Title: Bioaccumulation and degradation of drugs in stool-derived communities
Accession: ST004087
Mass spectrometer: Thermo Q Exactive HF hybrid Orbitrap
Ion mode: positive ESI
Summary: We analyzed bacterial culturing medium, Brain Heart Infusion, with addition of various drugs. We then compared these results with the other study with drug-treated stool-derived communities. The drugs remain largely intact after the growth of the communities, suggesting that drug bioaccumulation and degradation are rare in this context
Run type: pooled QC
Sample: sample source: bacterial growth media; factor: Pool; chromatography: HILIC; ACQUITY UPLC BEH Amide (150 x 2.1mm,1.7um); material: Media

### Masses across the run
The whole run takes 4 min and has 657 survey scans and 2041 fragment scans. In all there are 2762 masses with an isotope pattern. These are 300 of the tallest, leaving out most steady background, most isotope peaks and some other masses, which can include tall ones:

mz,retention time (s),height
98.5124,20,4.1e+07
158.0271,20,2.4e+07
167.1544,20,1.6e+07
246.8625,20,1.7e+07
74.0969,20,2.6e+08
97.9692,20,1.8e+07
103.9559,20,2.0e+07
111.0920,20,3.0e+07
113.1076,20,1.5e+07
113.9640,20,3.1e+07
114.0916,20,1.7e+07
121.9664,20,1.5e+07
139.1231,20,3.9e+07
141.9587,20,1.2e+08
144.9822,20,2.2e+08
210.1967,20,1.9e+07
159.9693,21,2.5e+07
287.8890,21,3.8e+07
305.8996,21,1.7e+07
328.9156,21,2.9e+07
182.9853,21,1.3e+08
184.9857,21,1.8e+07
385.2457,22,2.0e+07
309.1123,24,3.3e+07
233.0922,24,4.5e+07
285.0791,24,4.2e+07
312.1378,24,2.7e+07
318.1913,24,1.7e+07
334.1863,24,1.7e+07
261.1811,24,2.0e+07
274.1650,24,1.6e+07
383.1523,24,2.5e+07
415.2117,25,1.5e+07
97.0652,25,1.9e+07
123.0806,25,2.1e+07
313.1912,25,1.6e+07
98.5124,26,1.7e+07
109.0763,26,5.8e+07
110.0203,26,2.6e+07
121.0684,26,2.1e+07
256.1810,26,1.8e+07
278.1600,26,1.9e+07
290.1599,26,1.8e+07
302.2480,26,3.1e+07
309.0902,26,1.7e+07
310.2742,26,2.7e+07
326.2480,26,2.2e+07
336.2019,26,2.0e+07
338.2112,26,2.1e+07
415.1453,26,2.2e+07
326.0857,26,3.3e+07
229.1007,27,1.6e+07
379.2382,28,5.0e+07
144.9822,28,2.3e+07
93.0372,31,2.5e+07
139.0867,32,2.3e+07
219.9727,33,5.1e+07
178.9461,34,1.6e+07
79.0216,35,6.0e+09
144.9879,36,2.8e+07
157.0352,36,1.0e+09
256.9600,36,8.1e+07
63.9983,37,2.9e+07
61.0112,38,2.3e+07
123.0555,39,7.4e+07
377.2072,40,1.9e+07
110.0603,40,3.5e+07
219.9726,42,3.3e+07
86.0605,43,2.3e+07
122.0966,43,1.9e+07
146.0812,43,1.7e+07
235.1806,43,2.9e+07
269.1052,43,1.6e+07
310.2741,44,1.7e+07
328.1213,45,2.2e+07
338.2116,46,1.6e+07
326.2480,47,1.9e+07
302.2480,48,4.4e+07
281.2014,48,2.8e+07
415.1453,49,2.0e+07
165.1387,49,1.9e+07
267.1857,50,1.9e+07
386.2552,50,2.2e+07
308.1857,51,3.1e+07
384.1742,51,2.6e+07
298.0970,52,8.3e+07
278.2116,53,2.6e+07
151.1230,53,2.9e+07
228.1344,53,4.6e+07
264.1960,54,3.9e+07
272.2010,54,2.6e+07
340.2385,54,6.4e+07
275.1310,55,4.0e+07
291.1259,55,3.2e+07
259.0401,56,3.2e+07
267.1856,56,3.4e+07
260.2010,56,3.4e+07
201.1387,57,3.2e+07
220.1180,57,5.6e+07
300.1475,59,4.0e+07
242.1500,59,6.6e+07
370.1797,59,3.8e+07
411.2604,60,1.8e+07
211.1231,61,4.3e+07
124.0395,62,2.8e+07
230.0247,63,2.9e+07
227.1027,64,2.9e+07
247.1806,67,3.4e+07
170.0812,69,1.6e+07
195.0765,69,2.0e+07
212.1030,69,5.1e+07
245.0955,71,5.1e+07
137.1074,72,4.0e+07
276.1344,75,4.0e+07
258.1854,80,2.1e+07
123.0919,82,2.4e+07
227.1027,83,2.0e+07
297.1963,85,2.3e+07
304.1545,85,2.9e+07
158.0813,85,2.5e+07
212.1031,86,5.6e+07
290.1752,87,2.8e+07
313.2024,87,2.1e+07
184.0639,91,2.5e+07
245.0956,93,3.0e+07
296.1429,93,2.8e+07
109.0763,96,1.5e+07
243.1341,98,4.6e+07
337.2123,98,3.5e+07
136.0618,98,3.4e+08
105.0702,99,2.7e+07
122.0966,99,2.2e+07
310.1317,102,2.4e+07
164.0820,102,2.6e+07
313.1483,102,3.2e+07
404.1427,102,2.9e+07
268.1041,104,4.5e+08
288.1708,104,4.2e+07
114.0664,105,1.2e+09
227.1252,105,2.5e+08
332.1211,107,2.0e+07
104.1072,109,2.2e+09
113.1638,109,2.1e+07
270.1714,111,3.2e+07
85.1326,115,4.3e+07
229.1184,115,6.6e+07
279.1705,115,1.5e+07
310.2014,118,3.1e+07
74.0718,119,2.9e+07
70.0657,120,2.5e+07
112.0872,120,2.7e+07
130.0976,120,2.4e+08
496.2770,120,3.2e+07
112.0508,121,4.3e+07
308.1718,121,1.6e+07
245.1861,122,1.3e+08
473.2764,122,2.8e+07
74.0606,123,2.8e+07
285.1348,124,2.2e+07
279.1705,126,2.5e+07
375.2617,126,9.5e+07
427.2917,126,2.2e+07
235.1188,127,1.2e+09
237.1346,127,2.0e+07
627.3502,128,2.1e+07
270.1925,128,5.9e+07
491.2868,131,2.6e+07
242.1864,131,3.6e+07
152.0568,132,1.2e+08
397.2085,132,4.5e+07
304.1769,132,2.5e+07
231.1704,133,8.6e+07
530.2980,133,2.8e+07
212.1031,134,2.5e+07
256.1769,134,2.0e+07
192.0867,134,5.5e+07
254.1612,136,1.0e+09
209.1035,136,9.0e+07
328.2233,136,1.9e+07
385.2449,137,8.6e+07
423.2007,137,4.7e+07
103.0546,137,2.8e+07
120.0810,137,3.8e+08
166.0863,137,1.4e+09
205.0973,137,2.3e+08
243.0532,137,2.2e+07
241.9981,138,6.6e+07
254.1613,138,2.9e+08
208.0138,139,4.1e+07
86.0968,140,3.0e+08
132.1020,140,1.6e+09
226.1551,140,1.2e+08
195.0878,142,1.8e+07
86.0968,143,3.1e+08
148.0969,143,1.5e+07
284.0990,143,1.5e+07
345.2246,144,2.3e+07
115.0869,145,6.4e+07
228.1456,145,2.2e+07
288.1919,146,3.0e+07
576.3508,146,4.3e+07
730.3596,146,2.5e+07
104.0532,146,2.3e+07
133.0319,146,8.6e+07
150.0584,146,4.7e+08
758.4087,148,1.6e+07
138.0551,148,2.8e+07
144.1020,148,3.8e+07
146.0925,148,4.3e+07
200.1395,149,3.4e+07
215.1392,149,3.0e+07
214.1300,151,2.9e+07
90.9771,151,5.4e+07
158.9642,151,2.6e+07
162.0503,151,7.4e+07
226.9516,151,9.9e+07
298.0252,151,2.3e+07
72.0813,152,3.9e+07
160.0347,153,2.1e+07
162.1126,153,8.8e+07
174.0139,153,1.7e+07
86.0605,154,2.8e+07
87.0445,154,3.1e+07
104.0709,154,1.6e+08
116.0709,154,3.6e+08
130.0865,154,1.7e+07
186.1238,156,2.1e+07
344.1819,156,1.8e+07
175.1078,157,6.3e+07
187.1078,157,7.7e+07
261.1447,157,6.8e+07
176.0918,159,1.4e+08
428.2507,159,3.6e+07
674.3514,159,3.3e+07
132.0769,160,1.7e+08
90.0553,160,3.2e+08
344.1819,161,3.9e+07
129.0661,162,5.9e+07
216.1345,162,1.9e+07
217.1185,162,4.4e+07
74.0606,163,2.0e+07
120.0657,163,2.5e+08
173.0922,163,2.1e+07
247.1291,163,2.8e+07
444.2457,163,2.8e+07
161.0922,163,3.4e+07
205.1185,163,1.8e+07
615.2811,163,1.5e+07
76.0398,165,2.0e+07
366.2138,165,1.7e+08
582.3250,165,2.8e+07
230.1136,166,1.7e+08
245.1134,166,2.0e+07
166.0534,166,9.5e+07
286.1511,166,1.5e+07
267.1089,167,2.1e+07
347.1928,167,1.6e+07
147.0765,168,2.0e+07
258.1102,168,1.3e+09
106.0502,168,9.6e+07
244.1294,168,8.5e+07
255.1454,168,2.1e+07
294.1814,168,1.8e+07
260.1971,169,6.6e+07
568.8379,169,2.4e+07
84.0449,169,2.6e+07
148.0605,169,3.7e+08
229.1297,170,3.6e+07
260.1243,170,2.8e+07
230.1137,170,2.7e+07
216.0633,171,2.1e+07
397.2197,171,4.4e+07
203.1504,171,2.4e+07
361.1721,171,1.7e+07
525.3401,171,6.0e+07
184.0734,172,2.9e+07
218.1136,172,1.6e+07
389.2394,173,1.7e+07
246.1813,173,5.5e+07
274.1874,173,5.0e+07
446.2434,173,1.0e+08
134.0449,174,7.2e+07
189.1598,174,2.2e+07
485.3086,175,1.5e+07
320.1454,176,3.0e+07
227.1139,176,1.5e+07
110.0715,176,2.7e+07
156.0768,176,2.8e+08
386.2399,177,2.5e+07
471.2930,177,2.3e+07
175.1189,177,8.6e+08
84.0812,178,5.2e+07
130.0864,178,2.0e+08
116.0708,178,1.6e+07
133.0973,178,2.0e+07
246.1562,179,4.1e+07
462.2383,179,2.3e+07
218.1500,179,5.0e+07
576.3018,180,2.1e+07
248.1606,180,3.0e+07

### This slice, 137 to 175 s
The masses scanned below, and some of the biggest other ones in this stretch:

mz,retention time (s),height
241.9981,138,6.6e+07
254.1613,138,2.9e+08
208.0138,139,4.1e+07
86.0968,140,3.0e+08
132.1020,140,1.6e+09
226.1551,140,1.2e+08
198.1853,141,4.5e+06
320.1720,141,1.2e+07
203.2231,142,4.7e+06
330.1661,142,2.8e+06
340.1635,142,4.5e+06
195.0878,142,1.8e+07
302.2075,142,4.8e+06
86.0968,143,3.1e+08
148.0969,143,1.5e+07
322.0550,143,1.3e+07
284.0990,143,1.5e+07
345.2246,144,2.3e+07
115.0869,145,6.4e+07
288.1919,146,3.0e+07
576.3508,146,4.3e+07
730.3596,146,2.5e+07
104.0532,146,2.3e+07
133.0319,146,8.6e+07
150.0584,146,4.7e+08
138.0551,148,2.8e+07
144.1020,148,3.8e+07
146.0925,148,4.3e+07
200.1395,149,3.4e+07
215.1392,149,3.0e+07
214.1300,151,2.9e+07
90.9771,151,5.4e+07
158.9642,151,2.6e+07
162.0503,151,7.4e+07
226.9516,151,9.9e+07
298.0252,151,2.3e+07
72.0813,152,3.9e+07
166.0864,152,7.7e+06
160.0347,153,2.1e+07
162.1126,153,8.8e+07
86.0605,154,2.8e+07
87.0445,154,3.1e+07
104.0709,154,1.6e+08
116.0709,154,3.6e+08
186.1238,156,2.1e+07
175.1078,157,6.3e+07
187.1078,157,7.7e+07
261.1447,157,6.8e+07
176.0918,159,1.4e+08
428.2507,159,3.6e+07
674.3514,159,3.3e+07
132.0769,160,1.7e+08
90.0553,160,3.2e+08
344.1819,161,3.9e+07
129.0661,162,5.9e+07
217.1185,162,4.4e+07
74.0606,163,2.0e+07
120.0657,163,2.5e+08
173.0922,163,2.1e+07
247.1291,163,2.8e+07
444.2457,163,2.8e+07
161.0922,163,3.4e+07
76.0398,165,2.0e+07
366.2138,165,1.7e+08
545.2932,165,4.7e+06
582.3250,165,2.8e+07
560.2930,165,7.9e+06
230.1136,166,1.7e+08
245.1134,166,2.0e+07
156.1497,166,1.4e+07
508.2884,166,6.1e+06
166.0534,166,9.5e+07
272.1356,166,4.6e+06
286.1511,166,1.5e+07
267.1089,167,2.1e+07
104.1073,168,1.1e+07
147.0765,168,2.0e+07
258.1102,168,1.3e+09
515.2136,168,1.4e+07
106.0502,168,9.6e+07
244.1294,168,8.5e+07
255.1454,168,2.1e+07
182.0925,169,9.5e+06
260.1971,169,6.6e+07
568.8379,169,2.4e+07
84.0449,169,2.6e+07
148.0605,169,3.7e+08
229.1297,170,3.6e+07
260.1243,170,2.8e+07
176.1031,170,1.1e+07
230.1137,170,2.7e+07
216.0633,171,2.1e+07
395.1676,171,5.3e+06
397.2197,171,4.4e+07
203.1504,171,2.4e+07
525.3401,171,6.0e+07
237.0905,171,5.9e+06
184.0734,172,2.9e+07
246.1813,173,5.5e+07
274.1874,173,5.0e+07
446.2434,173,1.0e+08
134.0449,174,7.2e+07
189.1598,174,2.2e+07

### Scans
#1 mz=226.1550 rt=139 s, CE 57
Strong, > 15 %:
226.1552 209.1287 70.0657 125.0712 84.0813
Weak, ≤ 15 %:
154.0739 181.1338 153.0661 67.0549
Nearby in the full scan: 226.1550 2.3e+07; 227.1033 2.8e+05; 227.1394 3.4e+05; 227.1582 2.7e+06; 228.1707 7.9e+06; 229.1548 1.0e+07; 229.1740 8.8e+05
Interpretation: Likely formula C11H19N3O2 ([M+H]+, ion C11H20N3O2+). Likely class: Carboxylic acids and derivatives.
Peak formulas, by exact mass: m/z 67.0549 C5H7+ (C6H13N3O2 lost); m/z 70.0657 C4H8N+ (C7H12N2O2 lost); m/z 84.0813 C5H10N+ (C6H10N2O2 lost); m/z 125.0712 C6H9N2O+ (C5H11NO lost); m/z 153.0661 C7H9N2O2+ (C4H11N lost); m/z 154.0739 C7H10N2O2+•; m/z 181.1338 C10H17N2O+ (CH3NO lost); m/z 209.1287 C11H17N2O2+ (NH3 lost); m/z 226.1552 precursor

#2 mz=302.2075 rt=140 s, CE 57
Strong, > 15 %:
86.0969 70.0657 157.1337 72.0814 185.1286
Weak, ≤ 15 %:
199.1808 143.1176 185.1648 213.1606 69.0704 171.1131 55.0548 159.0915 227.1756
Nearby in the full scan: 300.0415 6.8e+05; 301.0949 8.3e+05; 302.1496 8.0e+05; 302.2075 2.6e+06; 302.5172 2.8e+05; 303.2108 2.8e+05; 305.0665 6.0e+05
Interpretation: Likely formula C14H27N3O4 ([M+H]+, ion C14H28N3O4+).
Peak formulas, by exact mass: m/z 55.0548 C4H7+; m/z 69.0704 C5H9+; m/z 70.0657 C4H8N+; m/z 72.0814 C4H10N+; m/z 86.0969 C5H12N+; m/z 143.1176 C7H15N2O+ (C7H13NO3 lost); m/z 157.1337 C8H17N2O+ (C6H11NO3 lost); m/z 159.0915 C10H11N2+; m/z 171.1131 C8H15N2O2+ (C6H13NO2 lost); m/z 185.1286 C9H17N2O2+ (C5H11NO2 lost); m/z 185.1648 C10H21N2O+ (C4H7NO3 lost); m/z 199.1808 C11H23N2O+ (C3H5NO3 lost); m/z 213.1606 C11H21N2O2+ (C3H7NO2 lost); m/z 227.1756 C12H23N2O2+ (C2H5NO2 lost)

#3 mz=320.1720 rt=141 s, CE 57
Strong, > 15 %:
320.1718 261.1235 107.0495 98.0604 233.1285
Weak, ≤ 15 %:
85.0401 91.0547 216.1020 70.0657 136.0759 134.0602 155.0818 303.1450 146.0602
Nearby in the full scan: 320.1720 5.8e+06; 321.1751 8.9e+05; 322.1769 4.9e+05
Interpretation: Likely formula C15H21N5O3 ([M+H]+, ion C15H22N5O3+).
Peak formulas, by exact mass: m/z 70.0657 C4H8N+; m/z 85.0401 C3H5N2O+; m/z 91.0547 C7H7+; m/z 98.0604 C5H8NO+; m/z 107.0495 C7H7O+; m/z 134.0602 C8H8NO+ (C7H14N4O2 lost); m/z 136.0759 C8H10NO+ (C7H12N4O2 lost); m/z 146.0602 C9H8NO+ (C6H14N4O2 lost); m/z 155.0818 C7H11N2O2+ (C8H11N3O lost); m/z 216.1020 C13H14NO2+ (C2H8N4O lost); m/z 233.1285 C13H17N2O2+ (C2H5N3O lost); m/z 261.1235 C14H17N2O3+ (CH5N3 lost); m/z 320.1718 precursor
Ranked candidates for C15H21N5O3 [M+H]+: 0.50 N=C(N)NCCCC1NC(=O)C(Cc2ccc(O)cc2)NC1=O; 0.50 other

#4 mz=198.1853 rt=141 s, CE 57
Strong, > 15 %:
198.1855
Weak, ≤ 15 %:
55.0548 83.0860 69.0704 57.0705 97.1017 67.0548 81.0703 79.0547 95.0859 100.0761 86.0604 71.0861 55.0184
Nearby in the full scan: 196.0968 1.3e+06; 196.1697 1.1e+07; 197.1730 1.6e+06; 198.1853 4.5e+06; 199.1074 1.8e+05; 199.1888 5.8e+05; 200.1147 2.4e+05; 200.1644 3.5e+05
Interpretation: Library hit: Azacyclotridecan-2-one; C12H23NO; [M+H]+; O=C1CCCCCCCCCCCN1. Alternative with the same formula: N-Octyl-2-pyrrolidone (CCCCCCCCN1CCCC1=O).
Peak formulas, by exact mass: m/z 55.0184 C3H3O+ (C9H21N lost); m/z 55.0548 C4H7+ (C8H17NO lost); m/z 57.0705 C4H9+ (C8H15NO lost); m/z 67.0548 C5H7+ (C7H17NO lost); m/z 69.0704 C5H9+ (C7H15NO lost); m/z 71.0861 C5H11+ (C7H13NO lost); m/z 79.0547 C6H7+; m/z 81.0703 C6H9+ (C6H15NO lost); m/z 83.0860 C6H11+ (C6H13NO lost); m/z 86.0604 C4H8NO+ (C8H16 lost); m/z 95.0859 C7H11+ (C5H13NO lost); m/z 97.1017 C7H13+ (C5H11NO lost); m/z 100.0761 C5H10NO+ (C7H14 lost); m/z 198.1855 precursor

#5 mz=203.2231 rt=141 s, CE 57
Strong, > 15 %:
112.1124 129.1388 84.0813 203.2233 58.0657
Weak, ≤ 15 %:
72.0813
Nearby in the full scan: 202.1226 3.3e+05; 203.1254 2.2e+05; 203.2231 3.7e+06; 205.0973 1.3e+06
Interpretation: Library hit: Spermine; C10H26N4; [M+H]+; NCCCNCCCCNCCCN. Compound class: Organic nitrogen compounds > Organonitrogen compounds.
Peak formulas, by exact mass: m/z 58.0657 C3H8N+ (C7H19N3 lost); m/z 72.0813 C4H10N+ (C6H17N3 lost); m/z 84.0813 C5H10N+; m/z 129.1388 C7H17N2+ (C3H10N2 lost); m/z 203.2233 precursor

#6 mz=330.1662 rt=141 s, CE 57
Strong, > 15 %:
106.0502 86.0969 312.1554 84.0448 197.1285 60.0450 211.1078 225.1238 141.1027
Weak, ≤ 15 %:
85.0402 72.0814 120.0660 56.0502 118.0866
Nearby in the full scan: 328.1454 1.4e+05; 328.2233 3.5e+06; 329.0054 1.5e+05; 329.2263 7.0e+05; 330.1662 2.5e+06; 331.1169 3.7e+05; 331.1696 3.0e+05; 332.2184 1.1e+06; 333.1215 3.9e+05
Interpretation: Ion formula C14H24N3O6+; adduct and structure open.
Peak formulas, by exact mass: m/z 56.0502 C3H6N+; m/z 60.0450 C2H6NO+; m/z 72.0814 C4H10N+; m/z 84.0448 C4H6NO+; m/z 85.0402 C3H5N2O+; m/z 86.0969 C5H12N+; m/z 106.0502 C3H8NO3+; m/z 118.0866 C5H12NO2+; m/z 120.0660 C4H10NO3+; m/z 141.1027 C7H13N2O+ (C7H11NO5 lost); m/z 197.1285 C10H17N2O2+ (C4H7NO4 lost); m/z 211.1078 C10H15N2O3+ (C4H9NO3 lost); m/z 225.1238 C11H17N2O3+ (C3H7NO3 lost); m/z 312.1554 C14H22N3O5+ (H2O lost)

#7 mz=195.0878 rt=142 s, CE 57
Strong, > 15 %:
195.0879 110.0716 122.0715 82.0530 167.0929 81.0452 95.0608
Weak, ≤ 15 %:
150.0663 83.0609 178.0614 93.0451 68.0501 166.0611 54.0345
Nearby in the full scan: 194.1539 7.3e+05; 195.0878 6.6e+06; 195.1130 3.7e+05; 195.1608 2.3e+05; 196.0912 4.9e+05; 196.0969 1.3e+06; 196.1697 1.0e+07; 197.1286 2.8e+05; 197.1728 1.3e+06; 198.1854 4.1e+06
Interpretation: Ion formula C8H11N4O2+; adduct and structure open. Likely class: Carboxylic acids and derivatives.
Peak formulas, by exact mass: m/z 54.0345 C3H4N+ (C5H7N3O2 lost); m/z 68.0501 C4H6N+ (C4H5N3O2 lost); m/z 81.0452 C4H5N2+ (C4H6N2O2 lost); m/z 83.0609 C4H7N2+ (C4H4N2O2 lost); m/z 93.0451 C5H5N2+ (C3H6N2O2 lost); m/z 95.0608 C5H7N2+ (C3H4N2O2 lost); m/z 110.0716 C5H8N3+ (C3H3NO2 lost); m/z 122.0715 C6H8N3+ (C2H3NO2 lost); m/z 150.0663 C7H8N3O+ (CH3NO lost); m/z 166.0611 C7H8N3O2+ (CH3N lost); m/z 167.0929 C7H11N4O+ (CO lost); m/z 178.0614 C8H8N3O2+ (NH3 lost); m/z 195.0879 precursor

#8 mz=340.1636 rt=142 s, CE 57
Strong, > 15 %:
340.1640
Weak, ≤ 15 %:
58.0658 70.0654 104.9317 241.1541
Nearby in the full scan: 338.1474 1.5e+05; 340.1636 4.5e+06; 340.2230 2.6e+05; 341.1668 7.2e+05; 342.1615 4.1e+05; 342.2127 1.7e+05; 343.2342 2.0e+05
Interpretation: Elutes with scan 2, and the two masses fit one molecule, C14H27N3O4, as [M+H]+ there and [M+K]+ here. So this ion is probably C14H27KN3O4+.
Peak formulas, by exact mass: m/z 58.0658 C3H8N+; m/z 70.0654 C4H8N+; m/z 340.1640 precursor

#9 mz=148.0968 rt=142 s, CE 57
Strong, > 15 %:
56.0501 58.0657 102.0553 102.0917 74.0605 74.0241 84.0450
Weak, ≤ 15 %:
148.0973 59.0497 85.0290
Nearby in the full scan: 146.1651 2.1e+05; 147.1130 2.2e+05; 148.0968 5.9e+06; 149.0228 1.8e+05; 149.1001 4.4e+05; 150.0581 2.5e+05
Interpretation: Ion formula C6H14NO3+; adduct and structure open. Likely class: Carboxylic acids and derivatives.
Peak formulas, by exact mass: m/z 56.0501 C3H6N+ (C3H8O3 lost); m/z 58.0657 C3H8N+ (C3H6O3 lost); m/z 59.0497 C3H7O+ (C3H7NO2 lost); m/z 74.0241 C2H4NO2+ (C4H10O lost); m/z 74.0605 C3H8NO+ (C3H6O2 lost); m/z 84.0450 C4H6NO+; m/z 85.0290 C4H5O2+; m/z 102.0553 C4H8NO2+ (C2H6O lost); m/z 102.0917 C5H12NO+ (CH2O2 lost); m/z 148.0973 precursor

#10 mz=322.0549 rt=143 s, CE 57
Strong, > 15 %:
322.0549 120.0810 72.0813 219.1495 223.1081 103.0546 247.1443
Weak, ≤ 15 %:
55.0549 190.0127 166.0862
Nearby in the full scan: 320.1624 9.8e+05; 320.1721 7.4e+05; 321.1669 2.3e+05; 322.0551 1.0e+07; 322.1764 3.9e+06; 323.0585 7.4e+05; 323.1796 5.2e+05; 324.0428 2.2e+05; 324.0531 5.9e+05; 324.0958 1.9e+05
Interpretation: Likely formula C10H13N5O5 ([M+K]+, ion C10H13KN5O5+). Likely class: Purine nucleosides. This ion alone may not settle the call.
Peak formulas, by exact mass: m/z 55.0549 C4H7+; m/z 72.0813 C4H10N+; m/z 120.0810 C8H10N+; m/z 190.0127 C5H5KN5O+ (C5H8O4 lost); m/z 322.0549 precursor

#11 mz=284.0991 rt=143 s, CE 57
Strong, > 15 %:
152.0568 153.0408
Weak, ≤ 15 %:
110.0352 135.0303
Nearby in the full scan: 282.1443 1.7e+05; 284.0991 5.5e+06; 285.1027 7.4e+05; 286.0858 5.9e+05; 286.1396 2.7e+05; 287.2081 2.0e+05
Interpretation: Appears at about the same time as scan 10, and together they fit one molecule, C10H13N5O5, as [M+K]+ there and [M+H]+ here. The ion is then C10H14N5O5+.
Peak formulas, by exact mass: m/z 110.0352 C4H4N3O+ (C6H10N2O4 lost); m/z 135.0303 C5H3N4O+ (C5H11NO4 lost); m/z 152.0568 C5H6N5O+ (C5H8O4 lost); m/z 153.0408 C5H5N4O2+ (C5H9NO3 lost)
Ranked candidates for C10H13N5O5 [M+H]+: 0.43 Guanosine, Nc1nc2c(ncn2C2OC(CO)C(O)C2O)c(=O)[nH]1; 0.57 other

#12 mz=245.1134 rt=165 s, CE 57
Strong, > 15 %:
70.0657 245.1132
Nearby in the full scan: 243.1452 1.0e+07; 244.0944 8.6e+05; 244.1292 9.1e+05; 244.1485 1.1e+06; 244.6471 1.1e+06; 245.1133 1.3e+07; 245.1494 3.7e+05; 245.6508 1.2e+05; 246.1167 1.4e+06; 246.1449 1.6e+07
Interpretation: Ion formula C10H17N2O5+; adduct and structure open. Likely class: Carboxylic acids and derivatives.
Peak formulas, by exact mass: m/z 70.0657 C4H8N+ (C6H9NO5 lost); m/z 245.1132 precursor
Ranked candidates for C10H16N2O5 [M+H]+: 0.36 Prolylglutamic acid, O=C(O)CCC(NC(=O)C1CCCN1)C(=O)O; 0.64 other

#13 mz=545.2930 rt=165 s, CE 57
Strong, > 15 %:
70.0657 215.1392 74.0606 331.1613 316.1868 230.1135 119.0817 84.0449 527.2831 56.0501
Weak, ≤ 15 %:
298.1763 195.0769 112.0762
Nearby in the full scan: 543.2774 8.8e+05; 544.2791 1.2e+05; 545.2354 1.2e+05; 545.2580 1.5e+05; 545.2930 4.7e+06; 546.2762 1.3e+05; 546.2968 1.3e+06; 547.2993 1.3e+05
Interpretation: Likely formula C23H40N6O9 ([M+H]+, ion C23H41N6O9+).
Peak formulas, by exact mass: m/z 56.0501 C3H6N+; m/z 70.0657 C4H8N+; m/z 74.0606 C3H8NO+; m/z 84.0449 C4H6NO+; m/z 112.0762 C6H10NO+; m/z 119.0817 C4H11N2O2+; m/z 195.0769 C9H11N2O3+; m/z 215.1392 C10H19N2O3+; m/z 230.1135 C9H16N3O4+; m/z 298.1763 C14H24N3O4+; m/z 316.1868 C14H26N3O5+; m/z 331.1613 C13H23N4O6+; m/z 527.2831 C23H39N6O8+ (H2O lost)

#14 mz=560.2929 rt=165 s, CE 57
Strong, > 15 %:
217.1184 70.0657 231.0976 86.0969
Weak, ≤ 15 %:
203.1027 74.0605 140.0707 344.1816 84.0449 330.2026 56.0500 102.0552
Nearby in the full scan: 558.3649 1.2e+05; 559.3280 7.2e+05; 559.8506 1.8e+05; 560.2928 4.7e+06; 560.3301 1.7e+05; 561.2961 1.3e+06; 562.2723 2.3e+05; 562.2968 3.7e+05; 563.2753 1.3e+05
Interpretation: Likely formula C24H41N5O10 ([M+H]+, ion C24H42N5O10+). Likely class: Polypeptides.
Peak formulas, by exact mass: m/z 56.0500 C3H6N+; m/z 70.0657 C4H8N+; m/z 74.0605 C3H8NO+; m/z 84.0449 C4H6NO+; m/z 86.0969 C5H12N+; m/z 102.0552 C4H8NO2+; m/z 140.0707 C7H10NO2+; m/z 203.1027 C8H15N2O4+; m/z 217.1184 C9H17N2O4+; m/z 231.0976 C9H15N2O5+; m/z 330.2026 C15H28N3O5+; m/z 344.1816 C15H26N3O6+
Ranked candidates for C24H41N5O10 [M+H]+: 0.20 CCC(C)C(NC(=O)C(CCC(=O)O)NC(=O)C(N)C(C)O)C(=O)N1CCCC1C(=O)NC(C(=O)O)C(C)O (in silico); 0.80 other

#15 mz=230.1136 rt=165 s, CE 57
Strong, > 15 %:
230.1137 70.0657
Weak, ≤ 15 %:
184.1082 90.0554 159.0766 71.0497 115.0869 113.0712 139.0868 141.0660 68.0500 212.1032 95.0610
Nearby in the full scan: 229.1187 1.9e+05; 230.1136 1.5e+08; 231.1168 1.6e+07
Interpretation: Ion formula C9H16N3O4+; adduct and structure open. Likely class: Carboxylic acids and derivatives.
Peak formulas, by exact mass: m/z 68.0500 C4H6N+ (C5H10N2O4 lost); m/z 70.0657 C4H8N+ (C5H8N2O4 lost); m/z 71.0497 C4H7O+ (C5H9N3O3 lost); m/z 90.0554 C3H8NO2+ (C6H8N2O2 lost); m/z 95.0610 C5H7N2+ (C4H9NO4 lost); m/z 113.0712 C5H9N2O+ (C4H7NO3 lost); m/z 115.0869 C5H11N2O+ (C4H5NO3 lost); m/z 139.0868 C7H11N2O+ (C2H5NO3 lost); m/z 141.0660 C6H9N2O2+ (C3H7NO2 lost); m/z 159.0766 C6H11N2O3+ (C3H5NO lost); m/z 184.1082 C8H14N3O2+ (CH2O2 lost); m/z 212.1032 C9H14N3O3+ (H2O lost); m/z 230.1137 precursor

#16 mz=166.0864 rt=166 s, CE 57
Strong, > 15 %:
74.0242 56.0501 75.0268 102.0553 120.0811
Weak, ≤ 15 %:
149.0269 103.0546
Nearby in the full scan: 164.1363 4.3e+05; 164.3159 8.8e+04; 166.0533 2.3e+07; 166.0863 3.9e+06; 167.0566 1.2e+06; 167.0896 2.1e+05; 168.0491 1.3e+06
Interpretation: Ion formula C9H12NO2+; adduct and structure open. Likely class: Carboxylic acids and derivatives. May be an in-source fragment.
Peak formulas, by exact mass: m/z 56.0501 C3H6N+ (C6H6O2 lost); m/z 74.0242 C2H4NO2+ (C7H8 lost); m/z 102.0553 C4H8NO2+ (C5H4 lost); m/z 103.0546 C8H7+ (CH5NO2 lost); m/z 120.0811 C8H10N+ (CH2O2 lost)

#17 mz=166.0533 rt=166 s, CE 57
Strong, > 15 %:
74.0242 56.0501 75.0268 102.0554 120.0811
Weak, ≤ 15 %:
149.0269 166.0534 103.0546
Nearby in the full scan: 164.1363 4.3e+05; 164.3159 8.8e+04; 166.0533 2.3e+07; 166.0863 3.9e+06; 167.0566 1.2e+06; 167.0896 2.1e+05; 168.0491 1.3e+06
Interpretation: [M+H]+, C5H11NO3S, S(C)(=O)CCC(N)C(=O)O, Methionine sulfoxide [level 2]. Class: Organic acids and derivatives / Carboxylic acids and derivatives.
Peak formulas, by exact mass: m/z 56.0501 C3H6N+ (C2H6O3S lost); m/z 74.0242 C2H4NO2+ (C3H8OS lost); m/z 102.0554 C4H8NO2+ (CH4OS lost); m/z 149.0269 C5H9O3S+ (NH3 lost); m/z 166.0534 precursor

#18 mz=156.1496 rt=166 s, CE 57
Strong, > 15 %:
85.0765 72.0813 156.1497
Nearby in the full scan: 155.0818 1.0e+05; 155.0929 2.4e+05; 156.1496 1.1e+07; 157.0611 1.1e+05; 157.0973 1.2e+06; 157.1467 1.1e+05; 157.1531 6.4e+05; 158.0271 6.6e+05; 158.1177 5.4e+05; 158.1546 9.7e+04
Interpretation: Likely formula C8H17N3 ([M+H]+, ion C8H18N3+).
Peak formulas, by exact mass: m/z 72.0813 C4H10N+ (C4H8N2 lost); m/z 85.0765 C4H9N2+ (C4H9N lost); m/z 156.1497 precursor

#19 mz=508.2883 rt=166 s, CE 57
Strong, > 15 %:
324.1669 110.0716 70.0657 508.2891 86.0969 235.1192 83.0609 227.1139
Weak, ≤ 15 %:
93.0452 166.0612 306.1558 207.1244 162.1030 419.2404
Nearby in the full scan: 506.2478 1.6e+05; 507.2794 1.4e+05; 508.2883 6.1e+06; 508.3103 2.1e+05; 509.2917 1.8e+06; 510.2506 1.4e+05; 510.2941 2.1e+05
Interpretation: Likely formula C23H37N7O6 ([M+H]+, ion C23H38N7O6+). Likely class: Polypeptides.
Peak formulas, by exact mass: m/z 70.0657 C4H8N+; m/z 83.0609 C4H7N2+; m/z 86.0969 C5H12N+; m/z 93.0452 C5H5N2+; m/z 110.0716 C5H8N3+; m/z 162.1030 C9H12N3+; m/z 166.0612 C7H8N3O2+; m/z 207.1244 C10H15N4O+; m/z 227.1139 C9H15N4O3+; m/z 324.1669 C14H22N5O4+ (C9H16N2O2 lost); m/z 419.2404 C20H31N6O4+ (C3H7NO2 lost); m/z 508.2891 precursor
Ranked candidates for C23H37N7O6 [M+H]+: 0.28 CC(C)CC(NC(=O)C(C)N)C(=O)N1CCCC1C(=O)NC(Cc1c[nH]cn1)C(=O)NC(C)C(=O)O; 0.08 CCC(C)C(NC(=O)C(C)N)C(=O)N1CCCC1C(=O)NC(Cc1cnc[nH]1)C(=O)NC(C)C(=O)O (in silico); 0.64 other

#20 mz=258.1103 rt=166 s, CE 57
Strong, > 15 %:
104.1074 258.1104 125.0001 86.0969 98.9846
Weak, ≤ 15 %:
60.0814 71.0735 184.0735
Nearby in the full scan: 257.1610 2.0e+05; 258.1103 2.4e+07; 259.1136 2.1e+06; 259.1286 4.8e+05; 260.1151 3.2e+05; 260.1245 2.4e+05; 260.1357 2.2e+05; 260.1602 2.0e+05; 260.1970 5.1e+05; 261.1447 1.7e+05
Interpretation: [M+H]+, C8H20NO6P, C[N+](C)(C)CCOP(=O)([O-])OCC(O)CO, Glycero-3-phosphocholine [level 2]. (Lipids and lipid-like molecules > Glycerophospholipids).
Peak formulas, by exact mass: m/z 60.0814 C3H10N+ (C5H11O6P lost); m/z 86.0969 C5H12N+ (C3H9O6P lost); m/z 98.9846 H4O4P+ (C8H17NO2 lost); m/z 104.1074 C5H14NO+ (C3H7O5P lost); m/z 125.0001 C2H6O4P+ (C6H15NO2 lost); m/z 184.0735 C5H15NO4P+ (C3H6O2 lost); m/z 258.1104 precursor

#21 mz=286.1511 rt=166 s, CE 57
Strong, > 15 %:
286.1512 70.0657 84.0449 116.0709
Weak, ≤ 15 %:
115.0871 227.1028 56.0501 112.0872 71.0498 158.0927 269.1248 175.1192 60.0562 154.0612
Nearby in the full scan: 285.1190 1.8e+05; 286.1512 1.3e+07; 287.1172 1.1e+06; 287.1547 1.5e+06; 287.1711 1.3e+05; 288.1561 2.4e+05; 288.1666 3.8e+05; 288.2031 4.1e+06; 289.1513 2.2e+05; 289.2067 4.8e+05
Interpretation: Likely formula C11H19N5O4 ([M+H]+, ion C11H20N5O4+). Likely class: Carboxylic acids and derivatives.
Peak formulas, by exact mass: m/z 56.0501 C3H6N+; m/z 70.0657 C4H8N+; m/z 71.0498 C4H7O+; m/z 84.0449 C4H6NO+; m/z 112.0872 C5H10N3+ (C6H10N2O4 lost); m/z 115.0871 C5H11N2O+ (C6H9N3O3 lost); m/z 116.0709 C5H10NO2+ (C6H10N4O2 lost); m/z 154.0612 C6H8N3O2+ (C5H12N2O2 lost); m/z 158.0927 C6H12N3O2+ (C5H8N2O2 lost); m/z 175.1192 C6H15N4O2+ (C5H5NO2 lost); m/z 227.1028 C10H15N2O4+ (CH5N3 lost); m/z 269.1248 C11H17N4O4+ (NH3 lost); m/z 286.1512 precursor
Ranked candidates for C11H19N5O4 [M+H]+: 0.17 NC(N)=NCCCC(NC(=O)C1CCC(=O)N1)C(=O)O; 0.83 other

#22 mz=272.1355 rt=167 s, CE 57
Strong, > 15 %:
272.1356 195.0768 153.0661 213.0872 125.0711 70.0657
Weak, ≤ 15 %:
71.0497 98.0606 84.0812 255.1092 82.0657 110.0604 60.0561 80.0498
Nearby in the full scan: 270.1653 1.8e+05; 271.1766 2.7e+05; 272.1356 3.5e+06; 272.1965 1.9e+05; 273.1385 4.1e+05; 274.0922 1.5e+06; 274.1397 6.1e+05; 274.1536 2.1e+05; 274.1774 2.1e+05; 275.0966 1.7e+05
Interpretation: Likely formula C10H17N5O4 ([M+H]+, ion C10H18N5O4+). Likely class: Carboxylic acids and derivatives.
Peak formulas, by exact mass: m/z 70.0657 C4H8N+; m/z 71.0497 C4H7O+; m/z 80.0498 C5H6N+ (C5H12N4O4 lost); m/z 82.0657 C5H8N+ (C5H10N4O4 lost); m/z 84.0812 C5H10N+ (C5H8N4O4 lost); m/z 98.0606 C5H8NO+ (C5H10N4O3 lost); m/z 110.0604 C6H8NO+ (C4H10N4O3 lost); m/z 125.0711 C6H9N2O+ (C4H9N3O3 lost); m/z 153.0661 C7H9N2O2+ (C3H9N3O2 lost); m/z 195.0768 C9H11N2O3+ (CH7N3O lost); m/z 213.0872 C9H13N2O4+ (CH5N3 lost); m/z 255.1092 C10H15N4O4+ (NH3 lost); m/z 272.1356 precursor
Ranked candidates for C10H17N5O4 [M+H]+: 0.39 cyclo(L-arginyl-aspartyl), N=C(N)NCCCC1NC(=O)C(CC(=O)O)NC1=O; 0.61 other

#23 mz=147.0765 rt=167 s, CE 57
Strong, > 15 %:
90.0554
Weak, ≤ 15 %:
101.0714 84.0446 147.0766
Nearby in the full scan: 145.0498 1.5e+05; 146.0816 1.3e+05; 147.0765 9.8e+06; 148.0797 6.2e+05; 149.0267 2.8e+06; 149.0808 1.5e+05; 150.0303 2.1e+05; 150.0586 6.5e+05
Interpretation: Ion formula C5H11N2O3+; adduct and structure open. Likely class: Carboxylic acids and derivatives.
Peak formulas, by exact mass: m/z 84.0446 C4H6NO+ (CH5NO2 lost); m/z 90.0554 C3H8NO2+ (C2H3NO lost); m/z 101.0714 C4H9N2O+ (CH2O2 lost); m/z 147.0766 precursor

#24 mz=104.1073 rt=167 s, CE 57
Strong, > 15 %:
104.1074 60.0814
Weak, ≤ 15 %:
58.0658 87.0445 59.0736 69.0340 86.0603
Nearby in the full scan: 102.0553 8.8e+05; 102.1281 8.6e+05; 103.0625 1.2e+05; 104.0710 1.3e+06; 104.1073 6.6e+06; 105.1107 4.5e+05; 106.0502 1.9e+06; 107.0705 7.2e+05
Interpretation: Appears at about the same time as scan 20, whose fragments include this mass, so it may be a piece formed before the scan. Going by this scan only: Ion formula C5H14NO+; adduct and structure open. Likely class: Organonitrogen compounds. May be an in-source fragment.
Peak formulas, by exact mass: m/z 58.0658 C3H8N+ (C2H6O lost); m/z 60.0814 C3H10N+ (C2H4O lost); m/z 104.1074 precursor

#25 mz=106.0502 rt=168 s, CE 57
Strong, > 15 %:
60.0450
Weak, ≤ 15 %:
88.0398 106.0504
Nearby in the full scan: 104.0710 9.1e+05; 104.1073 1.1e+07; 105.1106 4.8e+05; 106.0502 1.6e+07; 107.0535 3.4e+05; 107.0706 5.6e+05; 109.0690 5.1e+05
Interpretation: Best structure, with high confidence: SERINE, NC(CO)C(=O)O (C3H7NO3, [M+H]+). Likely class: Carboxylic acids and derivatives.
Peak formulas, by exact mass: m/z 60.0450 C2H6NO+ (CH2O2 lost); m/z 88.0398 C3H6NO2+ (H2O lost); m/z 106.0504 precursor
Ranked candidates for C3H7NO3 [M+H]+: 0.92 SERINE, NC(CO)C(=O)O; 0.08 other

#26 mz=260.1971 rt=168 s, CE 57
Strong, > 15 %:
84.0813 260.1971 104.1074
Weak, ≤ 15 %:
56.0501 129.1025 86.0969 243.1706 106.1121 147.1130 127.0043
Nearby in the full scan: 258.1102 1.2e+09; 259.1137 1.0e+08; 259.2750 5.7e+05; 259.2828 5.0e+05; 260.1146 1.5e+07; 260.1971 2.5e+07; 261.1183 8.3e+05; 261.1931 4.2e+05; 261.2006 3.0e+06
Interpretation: C12H25N3O3, [M+H]+: H-Lys-Leu-OH or an isomer (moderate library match). CC(C)CC(NC(=O)C(N)CCCCN)C(=O)O. (Organic acids and derivatives > Carboxylic acids and derivatives).
Peak formulas, by exact mass: m/z 56.0501 C3H6N+; m/z 84.0813 C5H10N+ (C7H16N2O3 lost); m/z 86.0969 C5H12N+ (C7H14N2O3 lost); m/z 129.1025 C6H13N2O+ (C6H13NO2 lost); m/z 147.1130 C6H15N2O2+ (C6H11NO lost); m/z 243.1706 C12H23N2O3+ (NH3 lost); m/z 260.1971 precursor

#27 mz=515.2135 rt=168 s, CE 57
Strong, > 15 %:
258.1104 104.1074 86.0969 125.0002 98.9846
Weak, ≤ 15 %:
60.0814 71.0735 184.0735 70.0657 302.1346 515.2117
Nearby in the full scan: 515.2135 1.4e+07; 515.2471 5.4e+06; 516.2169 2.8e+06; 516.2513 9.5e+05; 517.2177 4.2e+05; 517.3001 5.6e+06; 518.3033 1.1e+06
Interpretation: Elutes with scan 20, and the two masses fit one molecule, C8H20NO6P, as [M+H]+ there and [2M+H]+ here. So this ion is probably C16H41N2O12P2+.
Peak formulas, by exact mass: m/z 60.0814 C3H10N+; m/z 70.0657 C4H8N+; m/z 86.0969 C5H12N+; m/z 98.9846 H4O4P+; m/z 104.1074 C5H14NO+; m/z 125.0002 C2H6O4P+; m/z 184.0735 C5H15NO4P+; m/z 258.1104 C8H21NO6P+; m/z 515.2117 precursor

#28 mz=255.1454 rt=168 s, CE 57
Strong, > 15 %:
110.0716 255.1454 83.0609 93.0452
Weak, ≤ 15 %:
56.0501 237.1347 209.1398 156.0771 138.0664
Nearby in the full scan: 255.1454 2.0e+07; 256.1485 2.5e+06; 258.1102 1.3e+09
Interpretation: Level 3: C11H18N4O3 | [M+H]+ | histidyl-dl-valine or isomer | CC(C)C(NC(=O)C(N)Cc1cnc[nH]1)C(=O)O. Compound class: Carboxylic acids and derivatives.
Peak formulas, by exact mass: m/z 83.0609 C4H7N2+ (C7H12N2O3 lost); m/z 93.0452 C5H5N2+ (C6H14N2O3 lost); m/z 110.0716 C5H8N3+ (C6H11NO3 lost); m/z 138.0664 C6H8N3O+ (C5H11NO2 lost); m/z 156.0771 C6H10N3O2+ (C5H9NO lost); m/z 209.1398 C10H17N4O+ (CH2O2 lost); m/z 237.1347 C11H17N4O2+ (H2O lost); m/z 255.1454 precursor

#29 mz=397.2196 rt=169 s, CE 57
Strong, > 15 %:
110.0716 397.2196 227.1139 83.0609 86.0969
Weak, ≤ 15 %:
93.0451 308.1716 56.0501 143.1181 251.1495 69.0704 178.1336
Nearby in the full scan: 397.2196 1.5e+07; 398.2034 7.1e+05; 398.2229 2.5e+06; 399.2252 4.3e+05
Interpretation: Likely formula C17H28N6O5 ([M+H]+, ion C17H29N6O5+). Likely class: Polypeptides.
Peak formulas, by exact mass: m/z 56.0501 C3H6N+; m/z 69.0704 C5H9+; m/z 83.0609 C4H7N2+; m/z 86.0969 C5H12N+; m/z 93.0451 C5H5N2+; m/z 110.0716 C5H8N3+; m/z 143.1181 C7H15N2O+; m/z 178.1336 C10H16N3+; m/z 227.1139 C9H15N4O3+ (C8H14N2O2 lost); m/z 397.2196 precursor
Ranked candidates for C17H28N6O5 [M+H]+: 0.18 CCC(C)C(NC(=O)CN)C(=O)NC(Cc1cnc[nH]1)C(=O)NC(C)C(=O)O (in silico); 0.82 other

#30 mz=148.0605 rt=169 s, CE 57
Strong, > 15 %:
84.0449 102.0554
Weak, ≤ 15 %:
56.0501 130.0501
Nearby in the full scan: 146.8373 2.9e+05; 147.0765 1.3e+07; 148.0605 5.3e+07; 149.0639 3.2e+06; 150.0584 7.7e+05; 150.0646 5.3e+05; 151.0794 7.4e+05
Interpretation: Ion formula C5H10NO4+; adduct and structure open. Likely class: Carboxylic acids and derivatives. May be an in-source fragment.
Peak formulas, by exact mass: m/z 56.0501 C3H6N+ (C2H4O4 lost); m/z 84.0449 C4H6NO+ (CH2O2 + H2O lost); m/z 102.0554 C4H8NO2+ (CH2O2 lost); m/z 130.0501 C5H8NO3+ (H2O lost)

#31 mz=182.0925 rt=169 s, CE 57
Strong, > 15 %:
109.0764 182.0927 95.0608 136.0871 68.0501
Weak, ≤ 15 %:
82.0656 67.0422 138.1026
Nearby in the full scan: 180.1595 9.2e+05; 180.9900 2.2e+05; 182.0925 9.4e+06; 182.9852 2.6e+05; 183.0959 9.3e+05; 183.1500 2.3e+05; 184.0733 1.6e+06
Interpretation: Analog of histidine (NC(Cc1cnc[nH]1)C(=O)O); mass difference +26.0157, +C2H2. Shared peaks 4, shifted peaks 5. Likely C8H11N3O2, observed as [M+H]+. The link is tentative.
Peak formulas, by exact mass: m/z 68.0501 C4H6N+ (C4H6N2O2 lost); m/z 82.0656 C5H8N+ (C3H4N2O2 lost); m/z 95.0608 C5H7N2+ (C3H5NO2 lost); m/z 109.0764 C6H9N2+ (C2H3NO2 lost); m/z 136.0871 C7H10N3+ (CH2O2 lost); m/z 182.0927 precursor

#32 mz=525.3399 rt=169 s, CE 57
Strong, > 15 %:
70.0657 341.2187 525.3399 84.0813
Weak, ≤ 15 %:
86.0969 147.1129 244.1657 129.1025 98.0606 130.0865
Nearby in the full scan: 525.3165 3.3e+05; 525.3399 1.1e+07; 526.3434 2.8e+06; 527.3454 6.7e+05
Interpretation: Likely formula C25H44N6O6 ([M+H]+, ion C25H45N6O6+). Likely class: Polypeptides.
Peak formulas, by exact mass: m/z 70.0657 C4H8N+; m/z 84.0813 C5H10N+; m/z 86.0969 C5H12N+; m/z 98.0606 C5H8NO+; m/z 129.1025 C6H13N2O+; m/z 130.0865 C6H12NO2+; m/z 147.1129 C6H15N2O2+; m/z 244.1657 C11H22N3O3+; m/z 341.2187 C16H29N4O4+ (C9H16N2O2 lost); m/z 525.3399 precursor
Ranked candidates for C25H44N6O6 [M+H]+: 0.15 CCC(C)C(NC(=O)C(C)N)C(=O)N1CCCC1C(=O)N1CCCC1C(=O)NC(CCCCN)C(=O)O (in silico); 0.09 CC(C)CC(NC(=O)C(C)N)C(=O)N1CCCC1C(=O)N1CCCC1C(=O)NC(CCCCN)C(=O)O (in silico); 0.76 other

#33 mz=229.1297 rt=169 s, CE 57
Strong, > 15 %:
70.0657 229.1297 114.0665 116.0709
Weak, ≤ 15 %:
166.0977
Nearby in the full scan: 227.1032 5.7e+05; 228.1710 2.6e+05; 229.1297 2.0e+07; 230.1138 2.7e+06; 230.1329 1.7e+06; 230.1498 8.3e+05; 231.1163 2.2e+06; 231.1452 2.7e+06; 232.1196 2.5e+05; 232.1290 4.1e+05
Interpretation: Formula C9H16N4O3, ion [M+H]+. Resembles N(delta)-(5-Methyl-4-oxo-2-imidazolin-2-yl)ornithine (CC1N=C(NCCCC(N)C(=O)O)NC1=O) but not peak for peak; possibly an isomer. The spectrum does not separate it from Cc1[nH]c(NCCCC(N)C(=O)O)nc1O. (Organic acids and derivatives / Carboxylic acids and derivatives).
Peak formulas, by exact mass: m/z 70.0657 C4H8N+ (C5H9N3O3 lost); m/z 114.0665 C4H8N3O+ (C5H9NO2 lost); m/z 116.0709 C5H10NO2+ (C4H7N3O lost); m/z 166.0977 C8H12N3O+ (CH5NO2 lost); m/z 229.1297 precursor

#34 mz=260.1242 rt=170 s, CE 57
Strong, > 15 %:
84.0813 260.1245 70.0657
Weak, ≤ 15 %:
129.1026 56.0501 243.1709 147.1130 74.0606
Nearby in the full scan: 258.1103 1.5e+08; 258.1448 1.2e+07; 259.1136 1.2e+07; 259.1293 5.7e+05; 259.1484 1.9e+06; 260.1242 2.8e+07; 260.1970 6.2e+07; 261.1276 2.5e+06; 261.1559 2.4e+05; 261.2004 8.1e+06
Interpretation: Ion formula C10H18N3O5+; adduct and structure open. Likely class: Carboxylic acids and derivatives.
Peak formulas, by exact mass: m/z 56.0501 C3H6N+; m/z 70.0657 C4H8N+ (C6H10N2O5 lost); m/z 74.0606 C3H8NO+ (C7H10N2O4 lost); m/z 84.0813 C5H10N+ (C5H8N2O5 lost); m/z 129.1026 C6H13N2O+ (C4H5NO4 lost); m/z 147.1130 C6H15N2O2+ (C4H3NO3 lost); m/z 260.1245 precursor

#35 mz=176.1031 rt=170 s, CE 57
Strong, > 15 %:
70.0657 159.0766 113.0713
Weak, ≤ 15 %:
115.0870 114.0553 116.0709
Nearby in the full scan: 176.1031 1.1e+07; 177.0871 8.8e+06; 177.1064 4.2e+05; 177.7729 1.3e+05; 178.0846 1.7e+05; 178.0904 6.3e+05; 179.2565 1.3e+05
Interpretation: Neutral formula C6H13N3O3 ([M+H]+); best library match Citrulline, SMILES NC(=O)NCCCC(N)C(=O)O. Belongs to Carboxylic acids and derivatives.
Peak formulas, by exact mass: m/z 70.0657 C4H8N+ (C2H6N2O3 lost); m/z 113.0713 C5H9N2O+ (CH5NO2 lost); m/z 114.0553 C5H8NO2+ (CH6N2O lost); m/z 115.0870 C5H11N2O+ (CH3NO2 lost); m/z 116.0709 C5H10NO2+ (CH4N2O lost); m/z 159.0766 C6H11N2O3+ (NH3 lost)

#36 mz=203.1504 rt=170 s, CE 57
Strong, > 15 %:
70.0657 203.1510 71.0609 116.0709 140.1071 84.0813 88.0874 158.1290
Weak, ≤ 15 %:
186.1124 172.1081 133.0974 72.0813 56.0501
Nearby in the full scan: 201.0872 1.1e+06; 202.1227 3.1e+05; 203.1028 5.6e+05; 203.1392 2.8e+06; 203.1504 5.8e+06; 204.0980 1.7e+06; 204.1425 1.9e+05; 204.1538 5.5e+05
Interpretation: C8H18N4O2, [M+H]+: Symmetric dimethylarginine or an isomer (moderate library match). CN=C(NC)NCCCC(N)C(=O)O The spectrum does not separate it from N,N-dimethylarginine (CN(C)C(=N)NCCCC(N)C(=O)O). (Organic acids and derivatives / Carboxylic acids and derivatives).
Peak formulas, by exact mass: m/z 70.0657 C4H8N+ (C4H11N3O2 lost); m/z 71.0609 C3H7N2+ (C5H12N2O2 lost); m/z 72.0813 C4H10N+ (C4H9N3O2 lost); m/z 88.0874 C3H10N3+ (C5H9NO2 lost); m/z 116.0709 C5H10NO2+ (C3H9N3 lost); m/z 133.0974 C5H13N2O2+ (C3H6N2 lost); m/z 158.1290 C7H16N3O+ (CH3NO lost); m/z 172.1081 C7H14N3O2+ (CH5N lost); m/z 203.1510 precursor

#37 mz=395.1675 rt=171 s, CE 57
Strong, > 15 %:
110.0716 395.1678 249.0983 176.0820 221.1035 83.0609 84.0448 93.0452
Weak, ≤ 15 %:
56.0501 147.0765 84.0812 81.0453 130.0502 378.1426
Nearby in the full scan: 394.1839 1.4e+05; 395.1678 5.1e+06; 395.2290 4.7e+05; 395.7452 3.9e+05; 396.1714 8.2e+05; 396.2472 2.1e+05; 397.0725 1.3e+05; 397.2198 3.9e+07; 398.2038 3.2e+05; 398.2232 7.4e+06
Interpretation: Likely formula C16H22N6O6 ([M+H]+, ion C16H23N6O6+). Likely class: Polypeptides.
Peak formulas, by exact mass: m/z 56.0501 C3H6N+; m/z 81.0453 C4H5N2+; m/z 83.0609 C4H7N2+; m/z 84.0448 C4H6NO+; m/z 84.0812 C5H10N+; m/z 93.0452 C5H5N2+; m/z 110.0716 C5H8N3+; m/z 130.0502 C5H8NO3+; m/z 147.0765 C5H11N2O3+; m/z 176.0820 C9H10N3O+; m/z 249.0983 C11H13N4O3+ (C5H10N2O3 lost); m/z 378.1426 C16H20N5O6+ (NH3 lost); m/z 395.1678 precursor
Ranked candidates: 0.17 NC(=O)CCC(NC(=O)C(Cc1cnc[nH]1)NC(=O)C1CCC(=O)N1)C(=O)O as [M+H]+ (in silico); 0.11 NC(=O)CCC(NC(=O)C(Cc1cnc[nH]1)NC(=O)C(N)CCC(=O)O)C(=O)O as [M+H-H2O]+; 0.72 other

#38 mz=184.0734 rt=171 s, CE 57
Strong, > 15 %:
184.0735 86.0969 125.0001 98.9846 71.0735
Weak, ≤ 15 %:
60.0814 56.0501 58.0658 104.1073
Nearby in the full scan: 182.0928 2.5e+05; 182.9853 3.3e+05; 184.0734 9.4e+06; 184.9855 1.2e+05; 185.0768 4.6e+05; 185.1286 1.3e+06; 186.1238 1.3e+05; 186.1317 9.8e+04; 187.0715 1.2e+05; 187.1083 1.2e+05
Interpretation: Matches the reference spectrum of Phosphocholine. Formula C5H15NO4P, ion [M]+, structure C[N+](C)(C)CCOP(=O)(O)O. Compound class: Organic nitrogen compounds / Organonitrogen compounds.
Peak formulas, by exact mass: m/z 56.0501 C3H6N+; m/z 58.0658 C3H8N+ dimethyliminium; m/z 60.0814 C3H10N+ protonated trimethylamine; m/z 86.0969 C5H12N+ (H3PO4 lost); m/z 98.9846 H4O4P+ (C5H11N lost); m/z 104.1073 C5H14NO+ choline; m/z 125.0001 C2H6O4P+ (C3H9N lost); m/z 184.0735 precursor

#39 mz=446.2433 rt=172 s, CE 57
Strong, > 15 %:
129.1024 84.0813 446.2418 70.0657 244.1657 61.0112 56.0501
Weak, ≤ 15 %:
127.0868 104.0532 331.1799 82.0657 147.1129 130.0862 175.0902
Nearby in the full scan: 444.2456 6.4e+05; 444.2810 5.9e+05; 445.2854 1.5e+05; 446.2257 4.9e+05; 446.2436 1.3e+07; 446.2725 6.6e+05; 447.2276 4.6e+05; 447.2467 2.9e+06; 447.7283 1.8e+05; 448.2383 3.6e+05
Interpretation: Likely formula C19H35N5O5S ([M+H]+, ion C19H36N5O5S+). Likely class: Polypeptides.
Peak formulas, by exact mass: m/z 56.0501 C3H6N+; m/z 61.0112 C2H5S+; m/z 70.0657 C4H8N+; m/z 82.0657 C5H8N+; m/z 84.0813 C5H10N+; m/z 104.0532 C4H10NS+; m/z 127.0868 C6H11N2O+; m/z 129.1024 C6H13N2O+; m/z 130.0862 C6H12NO2+; m/z 147.1129 C6H15N2O2+; m/z 175.0902 C7H15N2OS+; m/z 244.1657 C11H22N3O3+; m/z 331.1799 C14H27N4O3S+ (C5H9NO2 lost); m/z 446.2418 precursor
Ranked candidates for C19H35N5O5S [M+H]+: 0.13 CSCCC(NC(=O)C(C)N)C(=O)NC(CCCCN)C(=O)N1CCCC1C(=O)O (in silico); 0.87 other

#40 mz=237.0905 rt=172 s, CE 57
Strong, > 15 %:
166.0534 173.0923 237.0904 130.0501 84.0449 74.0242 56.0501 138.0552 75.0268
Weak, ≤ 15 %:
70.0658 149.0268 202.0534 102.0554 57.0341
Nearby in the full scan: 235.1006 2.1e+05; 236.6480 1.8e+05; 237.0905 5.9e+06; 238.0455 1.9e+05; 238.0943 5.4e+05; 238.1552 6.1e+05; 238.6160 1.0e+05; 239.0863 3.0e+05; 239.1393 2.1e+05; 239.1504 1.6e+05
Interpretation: Likely formula C8H16N2O4S ([M+H]+, ion C8H17N2O4S+). Likely class: Carboxylic acids and derivatives.
Peak formulas, by exact mass: m/z 56.0501 C3H6N+ (C5H11NO4S lost); m/z 57.0341 C3H5O+ (C5H12N2O3S lost); m/z 70.0658 C4H8N+ (C4H9NO4S lost); m/z 74.0242 C2H4NO2+ (C6H13NO2S lost); m/z 84.0449 C4H6NO+ (C4H11NO3S lost); m/z 102.0554 C4H8NO2+ (C4H9NO2S lost); m/z 130.0501 C5H8NO3+ (C3H9NOS lost); m/z 138.0552 C7H8NO2+; m/z 149.0268 C5H9O3S+ (C3H8N2O lost); m/z 166.0534 C5H12NO3S+ (C3H5NO lost); m/z 173.0923 C7H13N2O3+ (CH4OS lost); m/z 202.0534 C8H12NO3S+ (H2O + NH3 lost); m/z 237.0904 precursor
Ranked candidates for C8H16N2O4S [M+H]+: 0.28 2-(2-aminopropanoylamino)-4-methylsulfinylbutanoic acid, CC(N)C(=O)NC(CCS(C)=O)C(=O)O; 0.72 other

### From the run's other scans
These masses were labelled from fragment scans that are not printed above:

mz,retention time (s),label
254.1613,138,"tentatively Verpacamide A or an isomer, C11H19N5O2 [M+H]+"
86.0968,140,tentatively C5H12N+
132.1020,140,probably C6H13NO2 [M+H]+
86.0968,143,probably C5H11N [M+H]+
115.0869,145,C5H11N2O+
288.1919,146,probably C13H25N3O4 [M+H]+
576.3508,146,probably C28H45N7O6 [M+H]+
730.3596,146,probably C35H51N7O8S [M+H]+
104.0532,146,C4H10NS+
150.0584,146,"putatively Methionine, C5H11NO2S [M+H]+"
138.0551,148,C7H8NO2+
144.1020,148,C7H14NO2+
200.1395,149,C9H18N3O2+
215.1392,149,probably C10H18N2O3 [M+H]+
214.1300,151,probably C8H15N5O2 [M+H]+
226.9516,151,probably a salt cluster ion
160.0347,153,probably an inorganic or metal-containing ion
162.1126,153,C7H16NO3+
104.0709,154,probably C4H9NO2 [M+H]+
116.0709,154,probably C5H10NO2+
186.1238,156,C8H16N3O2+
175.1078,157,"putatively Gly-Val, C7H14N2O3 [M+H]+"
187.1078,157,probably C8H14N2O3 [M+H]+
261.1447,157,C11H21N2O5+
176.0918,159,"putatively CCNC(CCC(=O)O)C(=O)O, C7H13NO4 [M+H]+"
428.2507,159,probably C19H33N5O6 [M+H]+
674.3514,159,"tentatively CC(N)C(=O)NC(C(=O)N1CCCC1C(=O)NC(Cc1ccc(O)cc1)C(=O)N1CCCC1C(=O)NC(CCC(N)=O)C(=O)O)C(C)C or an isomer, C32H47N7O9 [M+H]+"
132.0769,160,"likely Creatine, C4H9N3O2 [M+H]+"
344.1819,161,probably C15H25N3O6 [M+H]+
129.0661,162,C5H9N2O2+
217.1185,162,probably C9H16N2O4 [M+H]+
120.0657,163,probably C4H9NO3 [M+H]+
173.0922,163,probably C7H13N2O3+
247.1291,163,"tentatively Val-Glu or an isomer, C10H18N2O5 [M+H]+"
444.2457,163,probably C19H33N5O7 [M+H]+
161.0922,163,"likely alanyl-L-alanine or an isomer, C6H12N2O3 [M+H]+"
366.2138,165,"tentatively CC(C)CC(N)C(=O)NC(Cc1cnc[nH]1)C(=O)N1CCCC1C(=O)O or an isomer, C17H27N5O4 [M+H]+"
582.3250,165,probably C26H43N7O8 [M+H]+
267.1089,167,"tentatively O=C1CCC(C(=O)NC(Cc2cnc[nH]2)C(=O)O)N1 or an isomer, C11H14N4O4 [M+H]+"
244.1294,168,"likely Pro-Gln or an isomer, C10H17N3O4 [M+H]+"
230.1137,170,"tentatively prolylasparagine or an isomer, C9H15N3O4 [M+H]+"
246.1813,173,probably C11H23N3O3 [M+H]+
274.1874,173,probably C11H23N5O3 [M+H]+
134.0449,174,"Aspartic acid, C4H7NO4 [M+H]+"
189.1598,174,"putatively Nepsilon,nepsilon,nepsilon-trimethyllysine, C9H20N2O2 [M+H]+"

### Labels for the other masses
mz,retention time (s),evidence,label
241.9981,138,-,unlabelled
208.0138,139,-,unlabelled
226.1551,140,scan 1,probably C11H19N3O2 [M+H]+
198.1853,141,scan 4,"putatively Azacyclotridecan-2-one or an isomer, C12H23NO [M+H]+, usually a lab contaminant"
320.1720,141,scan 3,probably C15H21N5O3 [M+H]+
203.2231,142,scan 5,"putatively Spermine, C10H26N4 [M+H]+"
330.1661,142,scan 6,C14H24N3O6+
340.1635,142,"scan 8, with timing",probably [M+K]+ of the molecule that gives 302.2075 (C14H27N3O4)
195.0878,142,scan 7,C8H11N4O2+
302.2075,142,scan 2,probably C14H27N3O4 [M+H]+
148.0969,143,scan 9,C6H14NO3+
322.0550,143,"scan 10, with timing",probably [M+K]+ of the molecule that gives 284.0990 (C10H13N5O5)
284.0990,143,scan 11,probably C10H13N5O5 [M+H]+
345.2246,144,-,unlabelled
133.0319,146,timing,probably [M+H-NH3]+ of the molecule that gives 150.0584 (putatively Methionine)
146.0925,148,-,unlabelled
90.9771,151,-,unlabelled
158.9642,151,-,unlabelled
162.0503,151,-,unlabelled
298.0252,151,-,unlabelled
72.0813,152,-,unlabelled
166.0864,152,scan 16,C9H12NO2+
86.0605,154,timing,probably [M+H-H2O]+ of the molecule that gives 104.0709 (C4H9NO2)
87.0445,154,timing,probably [M+H-NH3]+ of the molecule that gives 104.0709 (C4H9NO2)
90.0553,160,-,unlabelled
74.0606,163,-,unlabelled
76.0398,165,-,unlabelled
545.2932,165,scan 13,probably C23H40N6O9 [M+H]+
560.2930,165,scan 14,probably C24H41N5O10 [M+H]+
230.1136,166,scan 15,C9H16N3O4+
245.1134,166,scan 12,C10H17N2O5+
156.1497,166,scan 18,probably C8H17N3 [M+H]+
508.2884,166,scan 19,probably C23H37N7O6 [M+H]+
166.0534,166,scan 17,"putatively Methionine sulfoxide, C5H11NO3S [M+H]+"
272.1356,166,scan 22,probably C10H17N5O4 [M+H]+
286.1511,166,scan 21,probably C11H19N5O4 [M+H]+
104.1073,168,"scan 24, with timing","C5H14NO+, probably an in-source fragment of the molecule that gives 258.1102 (putatively Glycero-3-phosphocholine)"
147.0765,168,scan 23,C5H11N2O3+
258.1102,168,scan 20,"putatively Glycero-3-phosphocholine, C8H20NO6P [M+H]+"
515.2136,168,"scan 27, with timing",probably [2M+H]+ of the molecule that gives 258.1102 (putatively Glycero-3-phosphocholine)
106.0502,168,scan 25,"SERINE, C3H7NO3 [M+H]+"
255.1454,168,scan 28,"tentatively histidyl-dl-valine or an isomer, C11H18N4O3 [M+H]+"
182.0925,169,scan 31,probably C8H11N3O2 [M+H]+
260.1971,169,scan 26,"tentatively H-Lys-Leu-OH or an isomer, C12H25N3O3 [M+H]+"
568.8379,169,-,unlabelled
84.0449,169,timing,probably an in-source fragment of the molecule that gives 148.0605 (C5H10NO4+)
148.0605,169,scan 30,C5H10NO4+
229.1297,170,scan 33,"tentatively N(delta)-(5-Methyl-4-oxo-2-imidazolin-2-yl)ornithine or an isomer, C9H16N4O3 [M+H]+"
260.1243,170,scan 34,C10H18N3O5+
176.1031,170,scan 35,"putatively Citrulline, C6H13N3O3 [M+H]+"
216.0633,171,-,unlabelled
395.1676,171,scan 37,probably C16H22N6O6 [M+H]+
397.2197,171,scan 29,probably C17H28N6O5 [M+H]+
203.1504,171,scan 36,"tentatively Symmetric dimethylarginine or an isomer, C8H18N4O2 [M+H]+"
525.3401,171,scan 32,probably C25H44N6O6 [M+H]+
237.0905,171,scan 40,probably C8H16N2O4S [M+H]+
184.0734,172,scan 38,"putatively Phosphocholine, C5H15NO4P [M]+"
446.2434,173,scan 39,probably C19H35N5O5S [M+H]+

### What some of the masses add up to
- At 142 s, 2 masses probably come from one molecule, C14H27N3O4: 302.2075 [M+H]+ and 340.1635 [M+K]+.
- At 143 s, 2 masses probably come from one molecule, C10H13N5O5: 284.0990 [M+H]+ and 322.0550 [M+K]+.
- At 146 s, 2 masses probably come from one molecule, putatively Methionine (C5H11NO2S): 150.0584 [M+H]+ and 133.0319 [M+H-NH3]+.
- At 154 s, 3 masses probably come from one molecule, C4H9NO2: 104.0709 [M+H]+, 86.0605 [M+H-H2O]+ and 87.0445 [M+H-NH3]+.
- At 168 s, 3 masses probably come from one molecule, putatively Glycero-3-phosphocholine (C8H20NO6P): 258.1102 [M+H]+, 515.2136 [2M+H]+ and 104.1073 fragment.